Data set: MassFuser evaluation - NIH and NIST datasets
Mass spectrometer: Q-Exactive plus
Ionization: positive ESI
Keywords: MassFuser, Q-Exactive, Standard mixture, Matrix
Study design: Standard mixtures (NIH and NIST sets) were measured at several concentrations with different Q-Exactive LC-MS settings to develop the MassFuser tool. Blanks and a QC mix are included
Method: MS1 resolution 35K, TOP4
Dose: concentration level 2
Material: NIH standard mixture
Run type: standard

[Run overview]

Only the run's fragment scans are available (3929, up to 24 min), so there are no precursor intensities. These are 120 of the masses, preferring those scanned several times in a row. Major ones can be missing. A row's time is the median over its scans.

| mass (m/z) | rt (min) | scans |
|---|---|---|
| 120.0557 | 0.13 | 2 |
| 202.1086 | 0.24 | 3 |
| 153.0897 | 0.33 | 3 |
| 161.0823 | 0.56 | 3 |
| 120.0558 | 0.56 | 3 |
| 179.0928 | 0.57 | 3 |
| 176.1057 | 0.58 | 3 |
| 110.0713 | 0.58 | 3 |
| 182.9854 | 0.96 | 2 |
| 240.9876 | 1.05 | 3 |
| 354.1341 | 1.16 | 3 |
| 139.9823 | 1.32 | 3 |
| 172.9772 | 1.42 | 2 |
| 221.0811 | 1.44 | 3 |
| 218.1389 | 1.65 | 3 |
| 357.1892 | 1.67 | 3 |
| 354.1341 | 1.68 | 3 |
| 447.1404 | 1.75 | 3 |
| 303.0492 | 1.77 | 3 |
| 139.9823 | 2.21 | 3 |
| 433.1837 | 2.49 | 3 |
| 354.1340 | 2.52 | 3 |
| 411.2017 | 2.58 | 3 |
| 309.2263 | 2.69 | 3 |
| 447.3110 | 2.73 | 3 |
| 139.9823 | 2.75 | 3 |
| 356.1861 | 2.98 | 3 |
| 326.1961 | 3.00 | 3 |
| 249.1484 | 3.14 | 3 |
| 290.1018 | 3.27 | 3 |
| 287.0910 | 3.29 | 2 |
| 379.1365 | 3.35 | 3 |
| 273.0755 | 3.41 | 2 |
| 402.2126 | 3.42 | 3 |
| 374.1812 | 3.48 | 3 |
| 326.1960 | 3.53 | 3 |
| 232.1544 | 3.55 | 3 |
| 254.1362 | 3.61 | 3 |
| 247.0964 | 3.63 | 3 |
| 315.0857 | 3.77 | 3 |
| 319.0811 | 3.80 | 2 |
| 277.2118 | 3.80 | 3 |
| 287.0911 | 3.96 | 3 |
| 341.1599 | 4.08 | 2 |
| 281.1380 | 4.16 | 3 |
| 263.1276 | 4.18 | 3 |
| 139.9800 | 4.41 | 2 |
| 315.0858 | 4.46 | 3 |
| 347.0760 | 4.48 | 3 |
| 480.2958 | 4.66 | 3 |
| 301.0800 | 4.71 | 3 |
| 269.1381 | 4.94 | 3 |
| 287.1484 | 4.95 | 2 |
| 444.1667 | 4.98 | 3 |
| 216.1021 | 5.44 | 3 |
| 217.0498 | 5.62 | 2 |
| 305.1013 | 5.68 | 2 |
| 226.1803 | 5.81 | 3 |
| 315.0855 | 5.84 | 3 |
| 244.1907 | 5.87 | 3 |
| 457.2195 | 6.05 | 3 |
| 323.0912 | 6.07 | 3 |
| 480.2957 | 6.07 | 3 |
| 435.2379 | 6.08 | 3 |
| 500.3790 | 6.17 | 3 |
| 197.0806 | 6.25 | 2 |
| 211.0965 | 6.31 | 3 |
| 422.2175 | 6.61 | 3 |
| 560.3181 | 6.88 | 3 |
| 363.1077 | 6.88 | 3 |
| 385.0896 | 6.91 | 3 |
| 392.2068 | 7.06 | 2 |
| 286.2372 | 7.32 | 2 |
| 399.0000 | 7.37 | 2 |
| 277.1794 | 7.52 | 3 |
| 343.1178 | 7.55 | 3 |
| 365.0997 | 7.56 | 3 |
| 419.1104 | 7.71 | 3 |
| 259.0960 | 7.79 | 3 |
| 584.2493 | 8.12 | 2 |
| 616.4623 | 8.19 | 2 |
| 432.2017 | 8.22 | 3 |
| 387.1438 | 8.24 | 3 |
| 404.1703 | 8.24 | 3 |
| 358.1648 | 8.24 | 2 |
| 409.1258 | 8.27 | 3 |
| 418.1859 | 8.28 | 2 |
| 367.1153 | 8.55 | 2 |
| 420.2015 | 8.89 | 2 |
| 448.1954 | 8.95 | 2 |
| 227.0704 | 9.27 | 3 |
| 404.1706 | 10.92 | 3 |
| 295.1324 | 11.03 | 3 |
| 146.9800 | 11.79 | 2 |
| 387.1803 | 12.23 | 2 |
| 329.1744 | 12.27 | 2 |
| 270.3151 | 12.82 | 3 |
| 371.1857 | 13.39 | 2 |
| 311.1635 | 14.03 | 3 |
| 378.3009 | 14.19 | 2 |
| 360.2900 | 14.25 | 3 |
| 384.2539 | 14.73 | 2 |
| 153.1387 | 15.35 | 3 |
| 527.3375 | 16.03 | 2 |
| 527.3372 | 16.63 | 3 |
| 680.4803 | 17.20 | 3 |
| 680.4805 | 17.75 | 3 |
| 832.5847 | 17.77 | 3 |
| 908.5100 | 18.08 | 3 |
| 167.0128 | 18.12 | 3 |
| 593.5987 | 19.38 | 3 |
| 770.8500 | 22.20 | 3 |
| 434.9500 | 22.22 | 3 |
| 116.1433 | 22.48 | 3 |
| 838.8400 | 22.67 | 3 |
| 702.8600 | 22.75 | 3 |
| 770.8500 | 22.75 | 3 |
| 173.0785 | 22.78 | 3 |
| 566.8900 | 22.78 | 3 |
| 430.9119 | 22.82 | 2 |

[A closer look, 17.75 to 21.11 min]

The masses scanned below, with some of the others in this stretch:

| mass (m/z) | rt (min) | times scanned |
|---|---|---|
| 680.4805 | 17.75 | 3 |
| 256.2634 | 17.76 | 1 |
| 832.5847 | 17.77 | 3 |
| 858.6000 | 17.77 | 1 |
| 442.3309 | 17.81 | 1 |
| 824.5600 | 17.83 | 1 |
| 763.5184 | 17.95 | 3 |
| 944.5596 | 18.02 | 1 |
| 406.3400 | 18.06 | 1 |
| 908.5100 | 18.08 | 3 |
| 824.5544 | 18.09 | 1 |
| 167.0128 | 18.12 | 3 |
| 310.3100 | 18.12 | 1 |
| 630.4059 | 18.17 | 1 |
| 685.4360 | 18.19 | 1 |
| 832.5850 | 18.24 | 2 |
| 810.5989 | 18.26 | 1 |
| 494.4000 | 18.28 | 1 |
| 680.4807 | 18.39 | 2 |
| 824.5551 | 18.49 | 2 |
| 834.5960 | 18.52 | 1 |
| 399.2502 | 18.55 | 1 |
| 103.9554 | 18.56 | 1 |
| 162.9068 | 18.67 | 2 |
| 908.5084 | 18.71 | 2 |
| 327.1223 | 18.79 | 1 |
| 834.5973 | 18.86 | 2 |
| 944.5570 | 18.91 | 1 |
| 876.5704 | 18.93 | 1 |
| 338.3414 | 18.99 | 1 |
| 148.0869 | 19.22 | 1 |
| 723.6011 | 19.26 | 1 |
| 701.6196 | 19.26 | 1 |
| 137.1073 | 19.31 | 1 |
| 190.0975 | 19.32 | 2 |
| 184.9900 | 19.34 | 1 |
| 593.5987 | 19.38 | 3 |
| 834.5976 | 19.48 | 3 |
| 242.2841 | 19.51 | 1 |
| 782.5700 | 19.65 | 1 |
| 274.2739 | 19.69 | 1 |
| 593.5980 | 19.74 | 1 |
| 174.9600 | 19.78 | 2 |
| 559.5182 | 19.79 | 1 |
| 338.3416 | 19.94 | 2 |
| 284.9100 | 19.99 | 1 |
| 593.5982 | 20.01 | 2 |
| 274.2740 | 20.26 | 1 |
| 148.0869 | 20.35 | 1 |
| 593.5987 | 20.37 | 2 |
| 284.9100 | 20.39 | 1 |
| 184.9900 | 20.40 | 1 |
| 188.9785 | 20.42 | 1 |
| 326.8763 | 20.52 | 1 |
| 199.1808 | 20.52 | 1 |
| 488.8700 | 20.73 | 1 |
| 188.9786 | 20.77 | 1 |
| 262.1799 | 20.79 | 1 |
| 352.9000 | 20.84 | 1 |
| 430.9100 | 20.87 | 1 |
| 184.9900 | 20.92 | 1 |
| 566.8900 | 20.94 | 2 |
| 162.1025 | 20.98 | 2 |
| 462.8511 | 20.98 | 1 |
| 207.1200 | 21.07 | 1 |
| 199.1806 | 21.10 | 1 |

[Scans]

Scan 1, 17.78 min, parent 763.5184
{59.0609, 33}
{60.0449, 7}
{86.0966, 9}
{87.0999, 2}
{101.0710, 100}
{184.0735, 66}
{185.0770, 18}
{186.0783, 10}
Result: By mass alone: 101.0710 C4H9N2O+, 86.0966 C5H12N+, 60.0449 C2H6NO+, 59.0609 C2H7N2+.

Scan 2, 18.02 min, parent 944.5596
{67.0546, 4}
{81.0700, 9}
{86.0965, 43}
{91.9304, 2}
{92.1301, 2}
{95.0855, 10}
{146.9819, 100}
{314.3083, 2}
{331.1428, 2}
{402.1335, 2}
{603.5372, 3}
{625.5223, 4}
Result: By mass alone: 95.0855 C7H11+, 86.0965 C5H12N+, 81.0700 C6H9+.

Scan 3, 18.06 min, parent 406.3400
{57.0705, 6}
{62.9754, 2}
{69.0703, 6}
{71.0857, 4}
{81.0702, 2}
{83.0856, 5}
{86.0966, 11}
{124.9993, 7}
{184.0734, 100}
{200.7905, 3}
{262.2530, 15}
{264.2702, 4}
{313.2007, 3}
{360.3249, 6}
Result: By mass alone: 86.0966 C5H12N+, 83.0856 C6H11+, 69.0703 C5H9+, 57.0705 C4H9+.

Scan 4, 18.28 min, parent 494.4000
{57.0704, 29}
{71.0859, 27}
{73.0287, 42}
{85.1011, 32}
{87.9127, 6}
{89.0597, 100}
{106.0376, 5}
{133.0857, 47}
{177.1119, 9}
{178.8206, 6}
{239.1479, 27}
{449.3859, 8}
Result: By mass alone: 89.0597 C4H9O2+, 85.1011 C6H13+, 73.0287 C3H5O2+, 71.0859 C5H11+, 57.0704 C4H9+.

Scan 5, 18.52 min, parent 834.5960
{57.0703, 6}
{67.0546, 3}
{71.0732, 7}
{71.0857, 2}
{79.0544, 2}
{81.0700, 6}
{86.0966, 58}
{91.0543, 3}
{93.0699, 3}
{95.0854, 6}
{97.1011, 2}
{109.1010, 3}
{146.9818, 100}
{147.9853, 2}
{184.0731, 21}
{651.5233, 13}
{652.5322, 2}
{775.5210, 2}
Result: Ion C46H86NNaO8P+, likely [M+Na]+ of C46H86NO8P; structure open. Likely class: Glycerophospholipids.
Peak assignments:
  146.9818 = C2H5NaO4P+
  95.0854 = C7H11+
  86.0966 = C5H12N+
  81.0700 = C6H9+
  57.0703 = C4H9+

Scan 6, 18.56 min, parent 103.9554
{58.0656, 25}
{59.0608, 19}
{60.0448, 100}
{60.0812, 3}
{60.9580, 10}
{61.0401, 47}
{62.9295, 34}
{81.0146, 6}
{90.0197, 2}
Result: Unknown.

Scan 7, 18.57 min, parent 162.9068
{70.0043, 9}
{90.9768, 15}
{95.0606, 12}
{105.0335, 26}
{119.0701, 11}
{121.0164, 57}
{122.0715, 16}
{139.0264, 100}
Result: No confident match or formula.

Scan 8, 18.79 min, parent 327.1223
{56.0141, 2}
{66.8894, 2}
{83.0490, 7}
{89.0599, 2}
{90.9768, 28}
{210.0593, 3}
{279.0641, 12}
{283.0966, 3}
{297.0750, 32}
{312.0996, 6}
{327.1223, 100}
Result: Ion C19H19O5+, likely [M+H]+ of C19H18O5; structure open. This scan alone may not settle the call.
Peak assignments:
  327.1223 = precursor
  312.0996 = C18H16O5+•
  297.0750 = C17H13O5+ (loss of C2H6)
  283.0966 = C17H15O4+ (loss of C2H4O)
  279.0641 = C17H11O4+
  83.0490 = C5H7O+

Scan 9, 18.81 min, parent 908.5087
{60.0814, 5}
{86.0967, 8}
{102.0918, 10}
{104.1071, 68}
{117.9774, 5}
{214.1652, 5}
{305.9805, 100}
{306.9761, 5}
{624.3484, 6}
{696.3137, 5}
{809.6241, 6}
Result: By mass alone: 104.1071 C5H14NO+, 102.0918 C5H12NO+, 86.0967 C5H12N+.

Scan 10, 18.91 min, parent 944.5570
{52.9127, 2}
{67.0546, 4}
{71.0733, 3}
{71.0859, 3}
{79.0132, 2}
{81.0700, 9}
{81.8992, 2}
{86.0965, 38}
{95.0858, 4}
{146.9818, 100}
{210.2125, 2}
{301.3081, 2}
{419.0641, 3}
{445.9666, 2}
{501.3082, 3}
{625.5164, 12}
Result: By mass alone: 86.0965 C5H12N+, 81.0700 C6H9+.

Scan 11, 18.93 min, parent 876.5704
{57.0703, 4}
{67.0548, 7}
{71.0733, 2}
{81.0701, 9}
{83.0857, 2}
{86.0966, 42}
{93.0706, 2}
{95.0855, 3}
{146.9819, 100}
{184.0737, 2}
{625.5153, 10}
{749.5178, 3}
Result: By mass alone: 86.0966 C5H12N+, 81.0701 C6H9+, 67.0548 C5H7+.

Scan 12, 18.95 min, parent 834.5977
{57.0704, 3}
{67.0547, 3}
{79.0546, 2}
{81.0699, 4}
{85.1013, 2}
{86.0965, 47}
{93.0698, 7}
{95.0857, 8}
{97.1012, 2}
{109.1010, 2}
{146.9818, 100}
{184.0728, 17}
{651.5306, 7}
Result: Ion C46H86NNaO8P+, likely [M+Na]+ of C46H86NO8P; structure open.
Peak assignments:
  146.9818 = C2H5NaO4P+
  95.0857 = C7H11+
  93.0698 = C7H9+
  86.0965 = C5H12N+

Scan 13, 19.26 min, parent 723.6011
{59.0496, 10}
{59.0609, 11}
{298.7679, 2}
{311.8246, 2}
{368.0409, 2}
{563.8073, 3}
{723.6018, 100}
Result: By mass alone: 59.0609 C2H7N2+, 59.0496 C3H7O+.

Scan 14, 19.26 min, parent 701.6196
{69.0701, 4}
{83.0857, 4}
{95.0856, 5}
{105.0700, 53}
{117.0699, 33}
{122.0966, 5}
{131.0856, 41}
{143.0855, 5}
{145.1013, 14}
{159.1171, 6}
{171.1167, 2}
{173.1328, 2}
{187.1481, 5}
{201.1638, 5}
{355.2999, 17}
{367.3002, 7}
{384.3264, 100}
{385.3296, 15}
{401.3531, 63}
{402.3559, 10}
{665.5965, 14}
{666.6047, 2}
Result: [M+H]+ of C44H80N2O4; a weak lead is CCCCCCC(O)CCCCCCCCCCC(=O)NCc1cccc(CNC(=O)CCCCCCCCCCC(O)CCCCCC)c1 or something close to it. Likely class: Fatty Acyls.
Peak assignments:
  665.5965 = C44H77N2O2+ (loss of 2 H2O)
  401.3531 = C26H45N2O+
  384.3264 = C26H42NO+
  367.3002 = C26H39O+
  355.2999 = C25H39O+
  201.1638 = C15H21+
  187.1481 = C14H19+
  159.1171 = C12H15+
  145.1013 = C11H13+
  143.0855 = C11H11+
  131.0856 = C10H11+
  122.0966 = C8H12N+
  117.0699 = C9H9+
  105.0700 = C8H9+
  95.0856 = C7H11+
  83.0857 = C6H11+

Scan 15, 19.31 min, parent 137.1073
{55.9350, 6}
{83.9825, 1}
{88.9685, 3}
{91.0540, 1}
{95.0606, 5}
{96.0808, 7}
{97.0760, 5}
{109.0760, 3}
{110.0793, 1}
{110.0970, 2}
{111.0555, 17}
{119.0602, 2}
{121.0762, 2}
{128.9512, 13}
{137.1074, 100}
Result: Best ion formula, uncertain: C8H13N2+.

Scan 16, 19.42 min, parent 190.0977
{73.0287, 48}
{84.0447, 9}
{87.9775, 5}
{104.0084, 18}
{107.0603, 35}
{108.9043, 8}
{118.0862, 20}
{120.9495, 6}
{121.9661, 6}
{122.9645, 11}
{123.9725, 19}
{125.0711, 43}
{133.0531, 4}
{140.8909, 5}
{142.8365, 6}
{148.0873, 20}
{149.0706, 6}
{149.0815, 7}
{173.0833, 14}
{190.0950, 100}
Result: Mass differences fit C2H2O to 148.0873. By mass alone: 148.0873 C8H10N3+, 107.0603 C6H7N2+, 84.0447 C4H6NO+.

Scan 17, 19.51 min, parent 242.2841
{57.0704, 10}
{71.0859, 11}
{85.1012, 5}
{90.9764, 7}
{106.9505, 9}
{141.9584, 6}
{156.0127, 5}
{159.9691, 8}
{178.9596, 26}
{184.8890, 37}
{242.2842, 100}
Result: The ion is C16H36N+.

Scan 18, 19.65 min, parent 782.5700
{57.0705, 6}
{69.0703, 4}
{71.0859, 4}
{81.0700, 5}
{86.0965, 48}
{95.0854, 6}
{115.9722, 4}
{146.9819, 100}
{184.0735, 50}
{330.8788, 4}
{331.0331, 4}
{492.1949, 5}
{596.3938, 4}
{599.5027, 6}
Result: Ion C42H82NNaO8P+, likely [M+Na]+ of C42H82NO8P; structure open. Likely class: Glycerophospholipids.
Peak assignments:
  146.9819 = C2H5NaO4P+
  95.0854 = C7H11+
  86.0965 = C5H12N+
  81.0700 = C6H9+
  71.0859 = C5H11+
  57.0705 = C4H9+

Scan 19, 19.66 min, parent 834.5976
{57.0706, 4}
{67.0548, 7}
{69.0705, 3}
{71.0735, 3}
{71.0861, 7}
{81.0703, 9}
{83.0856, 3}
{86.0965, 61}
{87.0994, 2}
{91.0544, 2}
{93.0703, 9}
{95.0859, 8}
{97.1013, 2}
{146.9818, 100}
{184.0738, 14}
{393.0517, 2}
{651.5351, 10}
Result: Best ion formula, uncertain: C46H86NNaO8P+. Likely class: Glycerophospholipids.
Peak assignments:
  146.9818 = C2H5NaO4P+
  95.0859 = C7H11+
  93.0703 = C7H9+
  86.0965 = C5H12N+
  81.0703 = C6H9+
  71.0861 = C5H11+
  67.0548 = C5H7+
  57.0706 = C4H9+

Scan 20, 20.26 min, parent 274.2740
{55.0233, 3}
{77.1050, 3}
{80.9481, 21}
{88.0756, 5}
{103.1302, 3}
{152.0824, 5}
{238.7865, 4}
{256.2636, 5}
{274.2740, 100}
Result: The ion is C16H36NO2+.

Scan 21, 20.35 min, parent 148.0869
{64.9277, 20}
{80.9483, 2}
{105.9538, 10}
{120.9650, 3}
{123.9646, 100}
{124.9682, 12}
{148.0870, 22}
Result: The ion is C8H10N3+. Another ion of the same compound would help confirm this. Some main peaks are unassigned, so the spectrum may be mixed.

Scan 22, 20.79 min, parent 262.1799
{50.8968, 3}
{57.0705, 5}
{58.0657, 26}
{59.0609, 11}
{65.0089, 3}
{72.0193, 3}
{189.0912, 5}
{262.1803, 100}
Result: The ion is C16H24NO2+. This scan alone may not settle the call.
Peak assignments:
  262.1803 = precursor
  189.0912 = C12H13O2+ (loss of C4H11N)
  58.0657 = C3H8N+
  57.0705 = C4H9+

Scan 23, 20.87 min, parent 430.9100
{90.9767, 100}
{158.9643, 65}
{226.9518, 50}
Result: Reads as salt cluster ion.

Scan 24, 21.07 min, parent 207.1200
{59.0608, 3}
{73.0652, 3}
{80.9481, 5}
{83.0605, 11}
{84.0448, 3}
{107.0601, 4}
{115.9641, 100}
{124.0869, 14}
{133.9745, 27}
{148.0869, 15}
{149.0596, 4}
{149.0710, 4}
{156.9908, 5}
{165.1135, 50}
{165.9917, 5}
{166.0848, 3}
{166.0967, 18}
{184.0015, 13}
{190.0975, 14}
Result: By mass alone: 124.0869 C6H10N3+, 83.0605 C4H7N2+.

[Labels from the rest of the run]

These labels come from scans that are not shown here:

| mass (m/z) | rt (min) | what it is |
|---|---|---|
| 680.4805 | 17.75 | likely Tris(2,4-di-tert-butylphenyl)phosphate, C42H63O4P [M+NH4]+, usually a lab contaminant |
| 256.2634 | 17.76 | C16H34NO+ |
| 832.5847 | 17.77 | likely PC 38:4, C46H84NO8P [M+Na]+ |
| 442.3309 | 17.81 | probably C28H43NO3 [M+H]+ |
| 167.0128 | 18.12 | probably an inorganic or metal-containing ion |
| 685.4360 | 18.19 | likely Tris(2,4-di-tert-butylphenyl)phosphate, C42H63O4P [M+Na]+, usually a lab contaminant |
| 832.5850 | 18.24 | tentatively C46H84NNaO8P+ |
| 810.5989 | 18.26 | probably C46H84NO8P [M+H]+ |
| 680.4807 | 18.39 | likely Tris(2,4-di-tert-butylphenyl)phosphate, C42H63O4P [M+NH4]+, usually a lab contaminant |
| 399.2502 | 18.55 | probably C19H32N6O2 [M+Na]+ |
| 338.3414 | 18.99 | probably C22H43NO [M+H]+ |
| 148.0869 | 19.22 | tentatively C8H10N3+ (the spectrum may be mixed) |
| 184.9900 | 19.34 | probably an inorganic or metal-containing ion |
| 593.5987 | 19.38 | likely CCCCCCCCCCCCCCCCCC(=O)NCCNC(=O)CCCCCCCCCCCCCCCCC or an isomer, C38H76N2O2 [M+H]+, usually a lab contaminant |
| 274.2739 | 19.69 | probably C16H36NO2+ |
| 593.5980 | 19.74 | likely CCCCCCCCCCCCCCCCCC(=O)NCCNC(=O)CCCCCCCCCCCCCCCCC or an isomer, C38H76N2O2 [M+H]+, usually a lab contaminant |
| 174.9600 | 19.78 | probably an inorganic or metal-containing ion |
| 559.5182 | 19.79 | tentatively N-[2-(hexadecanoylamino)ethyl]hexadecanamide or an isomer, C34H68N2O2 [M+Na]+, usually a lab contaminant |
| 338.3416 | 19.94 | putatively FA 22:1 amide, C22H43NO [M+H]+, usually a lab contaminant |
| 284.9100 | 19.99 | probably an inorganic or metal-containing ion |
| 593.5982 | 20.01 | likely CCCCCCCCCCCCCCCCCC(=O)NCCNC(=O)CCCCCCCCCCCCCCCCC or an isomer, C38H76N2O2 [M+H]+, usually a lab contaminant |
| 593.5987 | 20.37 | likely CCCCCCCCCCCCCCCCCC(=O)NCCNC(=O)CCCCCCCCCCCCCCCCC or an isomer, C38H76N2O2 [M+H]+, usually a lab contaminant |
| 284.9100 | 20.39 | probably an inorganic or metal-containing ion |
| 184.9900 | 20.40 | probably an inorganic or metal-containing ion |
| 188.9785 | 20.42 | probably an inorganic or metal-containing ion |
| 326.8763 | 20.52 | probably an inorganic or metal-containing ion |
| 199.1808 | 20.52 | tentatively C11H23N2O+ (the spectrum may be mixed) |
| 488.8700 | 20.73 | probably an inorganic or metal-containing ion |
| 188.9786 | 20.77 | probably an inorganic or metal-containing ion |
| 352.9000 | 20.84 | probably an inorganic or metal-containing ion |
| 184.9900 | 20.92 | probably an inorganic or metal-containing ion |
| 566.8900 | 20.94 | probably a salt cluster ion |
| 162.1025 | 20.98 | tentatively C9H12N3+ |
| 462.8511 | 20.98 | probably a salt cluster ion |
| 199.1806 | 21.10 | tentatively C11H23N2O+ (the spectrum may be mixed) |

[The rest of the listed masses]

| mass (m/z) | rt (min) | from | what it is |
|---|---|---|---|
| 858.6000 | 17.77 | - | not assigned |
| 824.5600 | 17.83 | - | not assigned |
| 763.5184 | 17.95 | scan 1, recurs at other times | not assigned (perhaps background, or a peak's tail) |
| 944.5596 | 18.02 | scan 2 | not assigned |
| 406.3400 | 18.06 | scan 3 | not assigned |
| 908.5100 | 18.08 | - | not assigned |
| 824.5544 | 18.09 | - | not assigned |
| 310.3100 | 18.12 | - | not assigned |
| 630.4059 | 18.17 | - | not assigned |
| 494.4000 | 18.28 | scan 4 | not assigned |
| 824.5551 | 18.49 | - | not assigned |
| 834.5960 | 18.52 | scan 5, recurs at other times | probably C46H86NO8P [M+Na]+ (perhaps background, or a peak's tail) |
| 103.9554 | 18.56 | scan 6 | not assigned |
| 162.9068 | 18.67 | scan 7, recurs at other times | not assigned (perhaps background, or a peak's tail) |
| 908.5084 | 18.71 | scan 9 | not assigned |
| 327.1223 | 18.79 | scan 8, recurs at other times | probably C19H18O5 [M+H]+ (perhaps background, or a peak's tail) |
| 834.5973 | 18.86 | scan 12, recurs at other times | probably C46H86NO8P [M+Na]+ (perhaps background, or a peak's tail) |
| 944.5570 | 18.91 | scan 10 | not assigned |
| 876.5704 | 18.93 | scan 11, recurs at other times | not assigned (perhaps background, or a peak's tail) |
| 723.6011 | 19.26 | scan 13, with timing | probably [M+Na]+ of the molecule that gives 701.6196 (C44H80N2O4), usually a lab contaminant |
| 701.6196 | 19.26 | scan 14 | tentatively CCCCCCC(O)CCCCCCCCCCC(=O)NCc1cccc(CNC(=O)CCCCCCCCCCC(O)CCCCCC)c1 or an isomer, C44H80N2O4 [M+H]+, usually a lab contaminant |
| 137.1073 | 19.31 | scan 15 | tentatively C8H13N2+ |
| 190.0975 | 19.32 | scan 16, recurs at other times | not assigned (perhaps background, or a peak's tail) |
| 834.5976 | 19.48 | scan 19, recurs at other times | tentatively C46H86NNaO8P+ (perhaps background, or a peak's tail) |
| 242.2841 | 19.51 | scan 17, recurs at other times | probably C16H36N+ (perhaps background, or a peak's tail) |
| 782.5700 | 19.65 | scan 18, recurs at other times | probably C42H82NO8P [M+Na]+ (perhaps background, or a peak's tail) |
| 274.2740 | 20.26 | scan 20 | probably C16H36NO2+ |
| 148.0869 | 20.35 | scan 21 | probably C8H10N3+ (the spectrum may be mixed) |
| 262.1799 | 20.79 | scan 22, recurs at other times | probably C16H24NO2+ (perhaps background, or a peak's tail) |
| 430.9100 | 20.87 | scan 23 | probably a salt cluster ion |
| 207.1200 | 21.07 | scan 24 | not assigned |

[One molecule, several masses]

- At 19.26 min, 2 masses probably come from one molecule, tentatively CCCCCCC(O)CCCCCCCCCCC(=O)NCc1cccc(CNC(=O)CCCCCCCCCCC(O)CCCCCC)c1 or an isomer (C44H80N2O4), usually a lab contaminant: 701.6196 [M+H]+ and 723.6011 [M+Na]+.